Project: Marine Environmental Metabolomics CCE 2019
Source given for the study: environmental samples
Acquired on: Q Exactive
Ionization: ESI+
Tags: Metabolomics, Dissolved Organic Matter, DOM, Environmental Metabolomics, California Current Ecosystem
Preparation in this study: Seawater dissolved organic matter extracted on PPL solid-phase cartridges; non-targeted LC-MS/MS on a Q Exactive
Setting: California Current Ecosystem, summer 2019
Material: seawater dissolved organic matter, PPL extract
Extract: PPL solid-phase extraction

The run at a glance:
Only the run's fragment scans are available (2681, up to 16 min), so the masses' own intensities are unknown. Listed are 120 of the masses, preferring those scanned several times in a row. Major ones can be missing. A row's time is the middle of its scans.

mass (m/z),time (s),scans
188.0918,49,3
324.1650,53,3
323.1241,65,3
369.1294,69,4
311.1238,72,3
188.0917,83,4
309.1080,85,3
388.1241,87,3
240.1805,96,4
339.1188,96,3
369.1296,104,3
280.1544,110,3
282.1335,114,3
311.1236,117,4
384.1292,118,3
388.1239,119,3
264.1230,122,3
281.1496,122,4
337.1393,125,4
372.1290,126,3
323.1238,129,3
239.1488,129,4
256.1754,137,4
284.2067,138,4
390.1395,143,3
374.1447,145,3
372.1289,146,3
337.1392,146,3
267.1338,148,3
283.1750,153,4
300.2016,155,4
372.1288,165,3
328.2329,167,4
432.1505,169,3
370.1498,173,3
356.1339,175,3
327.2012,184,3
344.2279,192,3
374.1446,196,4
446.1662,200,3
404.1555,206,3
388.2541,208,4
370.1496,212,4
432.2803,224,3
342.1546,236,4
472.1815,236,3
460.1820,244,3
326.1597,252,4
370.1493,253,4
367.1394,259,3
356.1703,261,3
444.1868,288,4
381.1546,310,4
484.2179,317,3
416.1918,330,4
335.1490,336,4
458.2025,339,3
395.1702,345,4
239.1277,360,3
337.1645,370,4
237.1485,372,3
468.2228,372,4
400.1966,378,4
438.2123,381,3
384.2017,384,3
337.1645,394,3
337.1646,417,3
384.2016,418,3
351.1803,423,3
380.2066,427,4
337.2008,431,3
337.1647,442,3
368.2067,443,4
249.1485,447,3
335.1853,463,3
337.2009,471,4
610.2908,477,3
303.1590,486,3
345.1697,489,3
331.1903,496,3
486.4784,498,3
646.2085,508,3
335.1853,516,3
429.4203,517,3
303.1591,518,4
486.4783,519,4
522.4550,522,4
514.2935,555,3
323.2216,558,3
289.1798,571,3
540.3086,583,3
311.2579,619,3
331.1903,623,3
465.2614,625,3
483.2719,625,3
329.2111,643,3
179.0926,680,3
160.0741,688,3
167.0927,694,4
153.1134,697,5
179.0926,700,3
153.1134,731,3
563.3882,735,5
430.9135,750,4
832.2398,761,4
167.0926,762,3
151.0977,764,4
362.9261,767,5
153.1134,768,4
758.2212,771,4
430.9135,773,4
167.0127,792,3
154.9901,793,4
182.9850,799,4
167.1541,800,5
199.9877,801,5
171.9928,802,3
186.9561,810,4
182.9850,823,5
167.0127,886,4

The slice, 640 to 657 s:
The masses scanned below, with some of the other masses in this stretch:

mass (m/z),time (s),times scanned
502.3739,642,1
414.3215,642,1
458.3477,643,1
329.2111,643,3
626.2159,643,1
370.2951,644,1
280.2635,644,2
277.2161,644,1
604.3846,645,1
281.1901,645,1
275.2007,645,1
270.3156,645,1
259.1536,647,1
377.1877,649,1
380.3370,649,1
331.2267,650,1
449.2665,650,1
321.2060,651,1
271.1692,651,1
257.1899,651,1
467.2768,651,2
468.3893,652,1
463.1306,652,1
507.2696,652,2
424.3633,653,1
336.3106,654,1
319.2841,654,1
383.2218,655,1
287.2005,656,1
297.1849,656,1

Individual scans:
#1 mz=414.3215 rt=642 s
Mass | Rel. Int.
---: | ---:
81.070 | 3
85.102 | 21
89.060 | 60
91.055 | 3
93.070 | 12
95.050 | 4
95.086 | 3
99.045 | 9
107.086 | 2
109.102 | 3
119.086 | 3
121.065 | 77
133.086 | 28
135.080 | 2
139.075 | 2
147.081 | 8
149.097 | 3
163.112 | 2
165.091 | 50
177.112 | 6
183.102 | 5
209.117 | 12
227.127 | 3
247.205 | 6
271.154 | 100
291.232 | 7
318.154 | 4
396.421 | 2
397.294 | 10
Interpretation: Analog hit: MG 18:3 | [M+NH4]+ | delta +44.0262 | +C2H4O. So [M+NH4]+ of C23H40O5. The formula is firmer than the structure.
Assigned peaks: m/z 85.102 C6H13+ | m/z 93.070 C7H9+ | m/z 95.050 C6H7O+ | m/z 121.065 C8H9O+ | m/z 139.075 C8H11O2+ | m/z 147.081 C10H11O+ | m/z 165.091 C10H13O2+ | m/z 183.102 C10H15O3+ | m/z 209.117 C12H17O3+ | m/z 271.154 C14H23O5+

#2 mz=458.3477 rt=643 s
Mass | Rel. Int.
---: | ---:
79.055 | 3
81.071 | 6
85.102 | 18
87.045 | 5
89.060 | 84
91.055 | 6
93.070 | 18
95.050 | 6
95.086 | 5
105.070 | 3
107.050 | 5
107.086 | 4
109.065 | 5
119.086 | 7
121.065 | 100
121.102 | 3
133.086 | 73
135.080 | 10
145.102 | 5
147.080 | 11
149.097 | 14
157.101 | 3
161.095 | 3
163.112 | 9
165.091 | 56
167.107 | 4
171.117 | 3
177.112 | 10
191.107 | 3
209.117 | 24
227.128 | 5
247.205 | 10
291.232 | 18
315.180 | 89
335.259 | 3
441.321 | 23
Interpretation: Likely formula C25H44O6 ([M+NH4]+, ion C25H48NO6+).
Ranked candidates for C25H44O6 [M+NH4]+: CCCCCCC(C)(C)c1ccc(OCCOCCOCCOCCOCCO)cc1: 28% | CCCCCCCCCc1ccc(OCCOCCOCCOCCOCCO)cc1: 14% | not listed: 58%
Assigned peaks: m/z 81.071 C6H9+ | m/z 85.102 C6H13+ | m/z 87.045 C4H7O2+ | m/z 91.055 C7H7+ | m/z 93.070 C7H9+ | m/z 95.050 C6H7O+ | m/z 95.086 C7H11+ | m/z 107.050 C7H7O+ | m/z 109.065 C7H9O+ | m/z 119.086 C9H11+ | m/z 121.065 C8H9O+ | m/z 135.080 C9H11O+ | m/z 147.080 C10H11O+ | m/z 149.097 C10H13O+ | m/z 163.112 C11H15O+ | m/z 165.091 C10H13O2+ | m/z 209.117 C12H17O3+ | m/z 227.128 C12H19O4+ | m/z 315.180 C16H27O6+ | m/z 441.321 C25H45O6+

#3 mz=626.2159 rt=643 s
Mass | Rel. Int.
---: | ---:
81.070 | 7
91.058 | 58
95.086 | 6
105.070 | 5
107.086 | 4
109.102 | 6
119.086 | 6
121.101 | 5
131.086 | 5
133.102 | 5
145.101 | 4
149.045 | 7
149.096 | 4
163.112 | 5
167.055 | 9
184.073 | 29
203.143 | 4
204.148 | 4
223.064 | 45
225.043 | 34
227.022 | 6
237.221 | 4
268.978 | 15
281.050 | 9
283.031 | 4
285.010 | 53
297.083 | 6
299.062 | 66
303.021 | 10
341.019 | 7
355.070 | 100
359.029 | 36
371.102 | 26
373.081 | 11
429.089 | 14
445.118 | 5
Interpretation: Likely siloxane background ion.

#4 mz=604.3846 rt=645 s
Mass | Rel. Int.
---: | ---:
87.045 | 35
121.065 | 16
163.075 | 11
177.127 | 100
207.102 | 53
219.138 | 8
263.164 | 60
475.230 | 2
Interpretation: [M+NH4]+ of C34H50O8, probably Cc1cc(CCC(=O)OCCOCCOCCOC(=O)CCc2cc(C)c(O)c(C(C)(C)C)c2)cc(C(C)(C)C)c1O. Class: Benzene and substituted derivatives.
Ranked candidates for C34H50O8 [M+NH4]+: Cc1cc(CCC(=O)OCCOCCOCCOC(=O)CCc2cc(C)c(O)c(C(C)(C)C)c2)cc(C(C)(C)C)c1O: 84% | not listed: 16%
Assigned peaks: m/z 87.045 C4H7O2+ | m/z 121.065 C8H9O+ | m/z 163.075 C10H11O2+ | m/z 177.127 C12H17O+ | m/z 207.102 C12H15O3+ | m/z 219.138 C14H19O2+ | m/z 263.164 C16H23O3+

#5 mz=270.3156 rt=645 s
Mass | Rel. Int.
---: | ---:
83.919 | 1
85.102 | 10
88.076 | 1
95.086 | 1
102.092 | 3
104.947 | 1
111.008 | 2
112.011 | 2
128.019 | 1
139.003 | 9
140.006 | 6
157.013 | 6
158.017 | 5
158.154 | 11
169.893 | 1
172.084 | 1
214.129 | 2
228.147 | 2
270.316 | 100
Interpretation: Ion formula C18H40N+; adduct and structure open.

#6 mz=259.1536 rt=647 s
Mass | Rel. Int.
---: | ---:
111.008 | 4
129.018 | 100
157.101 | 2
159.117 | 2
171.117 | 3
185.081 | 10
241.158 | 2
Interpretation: Likely formula C13H22O5 ([M+H]+, ion C13H23O5+).
Ranked candidates for C13H22O5 [M+H]+: dibutyl 2-acetylpropanedioate, CCCCOC(=O)C(C(C)=O)C(=O)OCCCC: 13% | dibutyl 3-oxopentanedioate, CCCCOC(=O)CC(=O)CC(=O)OCCCC: 4% | not listed: 83%
Assigned peaks: m/z 111.008 C5H3O3+ | m/z 129.018 C5H5O4+ | m/z 185.081 C9H13O4+

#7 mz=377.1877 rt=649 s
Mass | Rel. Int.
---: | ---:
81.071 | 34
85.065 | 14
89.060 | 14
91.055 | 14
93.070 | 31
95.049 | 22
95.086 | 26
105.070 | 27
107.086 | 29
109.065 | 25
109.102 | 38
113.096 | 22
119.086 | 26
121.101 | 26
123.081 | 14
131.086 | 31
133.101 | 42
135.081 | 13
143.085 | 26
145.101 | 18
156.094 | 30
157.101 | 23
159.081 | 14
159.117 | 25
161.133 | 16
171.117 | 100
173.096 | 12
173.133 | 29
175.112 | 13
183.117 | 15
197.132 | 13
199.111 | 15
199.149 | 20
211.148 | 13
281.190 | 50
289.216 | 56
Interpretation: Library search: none. No formula scored well. Fragments with one fitting formula: 173.133 C13H17+, 171.117 C13H15+, 161.133 C12H17+, 159.117 C12H15+, 157.101 C12H13+, 143.085 C11H11+, 135.081 C9H11O+, 131.086 C10H11+, 123.081 C8H11O+, 121.101 C9H13+, 119.086 C9H11+, 113.096 C7H13O+, 109.102 C8H13+, 109.065 C7H9O+, 107.086 C8H11+, 105.070 C8H9+, 95.086 C7H11+, 95.049 C6H7O+, 93.070 C7H9+, 91.055 C7H7+, 89.060 C4H9O2+, 85.065 C5H9O+, 81.071 C6H9+.

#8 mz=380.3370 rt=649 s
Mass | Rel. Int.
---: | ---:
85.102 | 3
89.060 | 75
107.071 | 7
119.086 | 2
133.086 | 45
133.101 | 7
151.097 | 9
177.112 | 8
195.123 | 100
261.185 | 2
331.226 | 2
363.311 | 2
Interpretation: Tentatively 3,6,9,12-Tetraoxatetracosan-1-ol, CCCCCCCCCCCCOCCOCCOCCOCCO or a related isomer (C20H42O5, [M+NH4]+). Class: Organooxygen compounds.
Assigned peaks: m/z 107.071 C4H11O3+ | m/z 151.097 C6H15O4+ | m/z 195.123 C8H19O5+

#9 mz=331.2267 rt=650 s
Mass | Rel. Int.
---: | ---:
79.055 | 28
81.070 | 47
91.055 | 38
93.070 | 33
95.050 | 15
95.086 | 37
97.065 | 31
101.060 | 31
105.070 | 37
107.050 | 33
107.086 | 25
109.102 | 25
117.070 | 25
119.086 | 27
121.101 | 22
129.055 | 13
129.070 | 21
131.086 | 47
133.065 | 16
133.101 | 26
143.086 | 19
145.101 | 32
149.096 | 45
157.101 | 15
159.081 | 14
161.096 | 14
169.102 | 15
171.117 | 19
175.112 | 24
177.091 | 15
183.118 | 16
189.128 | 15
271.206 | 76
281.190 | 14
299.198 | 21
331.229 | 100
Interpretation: A weak lead: FA 20:6;O methyl ester, C21H30O3, [M+H]+.
Assigned peaks: m/z 79.055 C6H7+ | m/z 81.070 C6H9+ | m/z 91.055 C7H7+ | m/z 93.070 C7H9+ | m/z 95.050 C6H7O+ | m/z 95.086 C7H11+ | m/z 97.065 C6H9O+ | m/z 101.060 C5H9O2+ | m/z 105.070 C8H9+ | m/z 107.050 C7H7O+ | m/z 107.086 C8H11+ | m/z 109.102 C8H13+ | m/z 117.070 C9H9+ | m/z 119.086 C9H11+ | m/z 121.101 C9H13+ | m/z 129.055 C6H9O3+ | m/z 129.070 C10H9+ | m/z 131.086 C10H11+ | m/z 133.065 C9H9O+ | m/z 143.086 C11H11+ | m/z 149.096 C10H13O+ | m/z 157.101 C12H13+ | m/z 159.081 C11H11O+ | m/z 161.096 C11H13O+ | m/z 169.102 C13H13+ | m/z 171.117 C13H15+ | m/z 175.112 C12H15O+ | m/z 177.091 C11H13O2+ | m/z 183.118 C14H15+ | m/z 189.128 C13H17O+ | m/z 271.206 C19H27O+ | m/z 281.190 C20H25O+ | m/z 331.229 C21H31O3+ precursor

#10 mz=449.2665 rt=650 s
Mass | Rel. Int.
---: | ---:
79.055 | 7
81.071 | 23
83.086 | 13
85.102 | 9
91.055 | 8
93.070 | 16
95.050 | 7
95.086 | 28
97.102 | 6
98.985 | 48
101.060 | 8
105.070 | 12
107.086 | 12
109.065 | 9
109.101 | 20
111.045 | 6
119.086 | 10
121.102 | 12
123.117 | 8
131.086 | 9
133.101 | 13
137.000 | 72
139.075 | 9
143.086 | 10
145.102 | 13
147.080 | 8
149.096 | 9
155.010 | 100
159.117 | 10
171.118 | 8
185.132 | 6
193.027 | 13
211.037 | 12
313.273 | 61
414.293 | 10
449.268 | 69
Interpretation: Ion formula probably C24H42KO5+. This ion alone may not settle the call.
Assigned peaks: m/z 79.055 C6H7+ | m/z 81.071 C6H9+ | m/z 83.086 C6H11+ | m/z 85.102 C6H13+ | m/z 91.055 C7H7+ | m/z 93.070 C7H9+ | m/z 95.050 C6H7O+ | m/z 95.086 C7H11+ | m/z 97.102 C7H13+ | m/z 98.985 C2H4KO2+ | m/z 101.060 C5H9O2+ | m/z 105.070 C8H9+ | m/z 107.086 C8H11+ | m/z 109.065 C7H9O+ | m/z 109.101 C8H13+ | m/z 111.045 C6H7O2+ | m/z 119.086 C9H11+ | m/z 121.102 C9H13+ | m/z 123.117 C9H15+ | m/z 131.086 C10H11+ | m/z 137.000 C5H6KO2+ | m/z 139.075 C8H11O2+ | m/z 143.086 C11H11+ | m/z 147.080 C10H11O+ | m/z 149.096 C10H13O+ | m/z 155.010 C5H8KO3+ | m/z 159.117 C12H15+ | m/z 171.118 C13H15+ | m/z 185.132 C14H17+ | m/z 193.027 C8H10KO3+ | m/z 211.037 C8H12KO4+ | m/z 449.268 C24H42KO5+ precursor

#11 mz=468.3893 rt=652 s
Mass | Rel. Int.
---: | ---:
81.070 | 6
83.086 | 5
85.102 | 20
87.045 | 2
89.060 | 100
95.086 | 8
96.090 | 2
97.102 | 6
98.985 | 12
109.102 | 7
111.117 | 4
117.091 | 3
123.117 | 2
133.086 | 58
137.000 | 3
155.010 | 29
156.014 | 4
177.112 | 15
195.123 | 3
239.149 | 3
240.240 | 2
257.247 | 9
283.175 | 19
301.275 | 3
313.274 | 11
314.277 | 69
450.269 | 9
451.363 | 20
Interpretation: Likely formula C24H50O7 ([M+NH4]+, ion C24H54NO7+).
Ranked candidates for C24H50O7 [M+NH4]+: Hexaethylene glycol monododecyl ether, CCCCCCCCCCCCOCCOCCOCCOCCOCCOCCO: 46% | not listed: 54%
Assigned peaks: m/z 81.070 C6H9+ | m/z 83.086 C6H11+ | m/z 85.102 C6H13+ | m/z 95.086 C7H11+ | m/z 97.102 C7H13+ | m/z 109.102 C8H13+ | m/z 257.247 C16H33O2+ | m/z 283.175 C12H27O7+ | m/z 451.363 C24H51O7+

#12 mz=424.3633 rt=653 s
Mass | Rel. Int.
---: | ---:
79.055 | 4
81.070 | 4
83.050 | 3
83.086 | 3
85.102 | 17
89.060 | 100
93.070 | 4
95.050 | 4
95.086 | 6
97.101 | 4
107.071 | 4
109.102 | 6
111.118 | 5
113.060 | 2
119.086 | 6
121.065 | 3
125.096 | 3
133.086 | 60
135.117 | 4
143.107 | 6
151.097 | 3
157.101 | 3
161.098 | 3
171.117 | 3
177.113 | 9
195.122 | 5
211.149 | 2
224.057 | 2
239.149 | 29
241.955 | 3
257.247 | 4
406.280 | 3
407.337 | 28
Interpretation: [M+NH4]+ of C22H46O6; probably Laureth-5, CCCCCCCCCCCCOCCOCCOCCOCCOCCO or a near isomer. Class: Organooxygen compounds.
Assigned peaks: m/z 85.102 C6H13+ | m/z 95.086 C7H11+ | m/z 109.102 C8H13+ | m/z 111.118 C8H15+ | m/z 119.086 C9H11+ | m/z 143.107 C8H15O2+ | m/z 239.149 C10H23O6+ | m/z 407.337 C22H47O6+

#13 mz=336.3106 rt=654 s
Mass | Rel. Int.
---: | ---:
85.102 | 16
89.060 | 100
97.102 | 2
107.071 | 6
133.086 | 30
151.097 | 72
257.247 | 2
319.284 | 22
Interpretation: [M+NH4]+ of C18H38O4; probably Triethylene Glycol Monododecyl Ether, CCCCCCCCCCCCOCCOCCOCCO or a near isomer. Class: Organooxygen compounds.
Assigned peaks: m/z 85.102 C6H13+ | m/z 107.071 C4H11O3+ | m/z 151.097 C6H15O4+ | m/z 319.284 C18H39O4+

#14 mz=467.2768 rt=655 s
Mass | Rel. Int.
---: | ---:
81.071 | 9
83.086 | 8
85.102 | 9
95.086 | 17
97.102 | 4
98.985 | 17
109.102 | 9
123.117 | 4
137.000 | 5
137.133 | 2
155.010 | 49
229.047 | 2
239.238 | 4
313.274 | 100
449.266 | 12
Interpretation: Ion formula probably C22H44O8P+.
Assigned peaks: m/z 81.071 C6H9+ | m/z 83.086 C6H11+ | m/z 85.102 C6H13+ | m/z 95.086 C7H11+ | m/z 97.102 C7H13+ | m/z 98.985 H4O4P+ | m/z 109.102 C8H13+ | m/z 123.117 C9H15+ | m/z 137.000 C3H6O4P+ | m/z 155.010 C3H8O5P+ | m/z 313.274 C19H37O3+

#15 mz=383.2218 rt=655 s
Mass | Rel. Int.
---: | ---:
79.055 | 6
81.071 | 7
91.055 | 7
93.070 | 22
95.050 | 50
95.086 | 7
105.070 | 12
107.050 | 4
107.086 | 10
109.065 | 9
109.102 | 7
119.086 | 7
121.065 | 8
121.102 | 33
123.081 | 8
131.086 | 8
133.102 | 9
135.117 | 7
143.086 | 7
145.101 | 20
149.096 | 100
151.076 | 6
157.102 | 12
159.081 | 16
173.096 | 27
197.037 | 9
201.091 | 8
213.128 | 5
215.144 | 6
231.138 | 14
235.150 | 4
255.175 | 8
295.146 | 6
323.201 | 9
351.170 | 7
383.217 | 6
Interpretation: Ion formula C24H31O4+; adduct and structure open.
Assigned peaks: m/z 79.055 C6H7+ | m/z 81.071 C6H9+ | m/z 91.055 C7H7+ | m/z 93.070 C7H9+ | m/z 95.050 C6H7O+ | m/z 95.086 C7H11+ | m/z 105.070 C8H9+ | m/z 107.050 C7H7O+ | m/z 107.086 C8H11+ | m/z 109.065 C7H9O+ | m/z 109.102 C8H13+ | m/z 119.086 C9H11+ | m/z 121.065 C8H9O+ | m/z 121.102 C9H13+ | m/z 123.081 C8H11O+ | m/z 131.086 C10H11+ | m/z 135.117 C10H15+ | m/z 143.086 C11H11+ | m/z 149.096 C10H13O+ | m/z 151.076 C9H11O2+ | m/z 157.102 C12H13+ | m/z 159.081 C11H11O+ | m/z 173.096 C12H13O+ | m/z 201.091 C13H13O2+ | m/z 213.128 C15H17O+ | m/z 215.144 C15H19O+ | m/z 231.138 C15H19O2+ | m/z 235.150 C18H19+ | m/z 255.175 C18H23O+ | m/z 323.201 C22H27O2+

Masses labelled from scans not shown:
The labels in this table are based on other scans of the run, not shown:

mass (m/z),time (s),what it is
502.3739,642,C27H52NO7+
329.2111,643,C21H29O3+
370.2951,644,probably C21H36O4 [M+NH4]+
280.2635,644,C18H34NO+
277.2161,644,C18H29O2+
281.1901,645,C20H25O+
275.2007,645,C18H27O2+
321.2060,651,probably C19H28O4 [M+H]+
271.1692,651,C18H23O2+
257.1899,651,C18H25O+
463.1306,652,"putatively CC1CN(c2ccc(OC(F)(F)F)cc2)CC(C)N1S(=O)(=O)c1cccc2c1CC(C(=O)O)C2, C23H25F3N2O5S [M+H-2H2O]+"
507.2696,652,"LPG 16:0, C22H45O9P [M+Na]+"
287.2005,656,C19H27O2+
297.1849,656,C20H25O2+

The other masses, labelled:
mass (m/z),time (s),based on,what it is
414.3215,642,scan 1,probably C23H40O5 [M+NH4]+
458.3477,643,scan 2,probably C25H44O6 [M+NH4]+
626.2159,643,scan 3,probably a siloxane background ion
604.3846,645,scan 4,"likely Cc1cc(CCC(=O)OCCOCCOCCOC(=O)CCc2cc(C)c(O)c(C(C)(C)C)c2)cc(C(C)(C)C)c1O, C34H50O8 [M+NH4]+, usually a lab contaminant"
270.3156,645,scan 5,probably C18H40N+
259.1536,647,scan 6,probably C13H22O5 [M+H]+
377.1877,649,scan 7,unknown
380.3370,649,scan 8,"tentatively 3,6,9,12-Tetraoxatetracosan-1-ol or an isomer, C20H42O5 [M+NH4]+, usually a lab contaminant"
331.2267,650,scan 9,"tentatively FA 20:6;O methyl ester, C21H30O3 [M+H]+"
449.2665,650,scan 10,tentatively C24H42KO5+
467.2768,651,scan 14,tentatively C22H44O8P+
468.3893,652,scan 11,probably C24H50O7 [M+NH4]+
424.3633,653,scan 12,"likely Laureth-5 or an isomer, C22H46O6 [M+NH4]+, usually a lab contaminant"
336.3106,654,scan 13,"likely Triethylene Glycol Monododecyl Ether or an isomer, C18H38O4 [M+NH4]+, usually a lab contaminant"
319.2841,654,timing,"probably [M+H]+ of the molecule that gives 336.3106 (likely Triethylene Glycol Monododecyl Ether or an isomer), usually a lab contaminant"
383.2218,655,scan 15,C24H31O4+

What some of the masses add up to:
- At 654 s, 2 masses probably come from one molecule, likely Triethylene Glycol Monododecyl Ether or an isomer (C18H38O4), usually a lab contaminant: 336.3106 [M+NH4]+ and 319.2841 [M+H]+.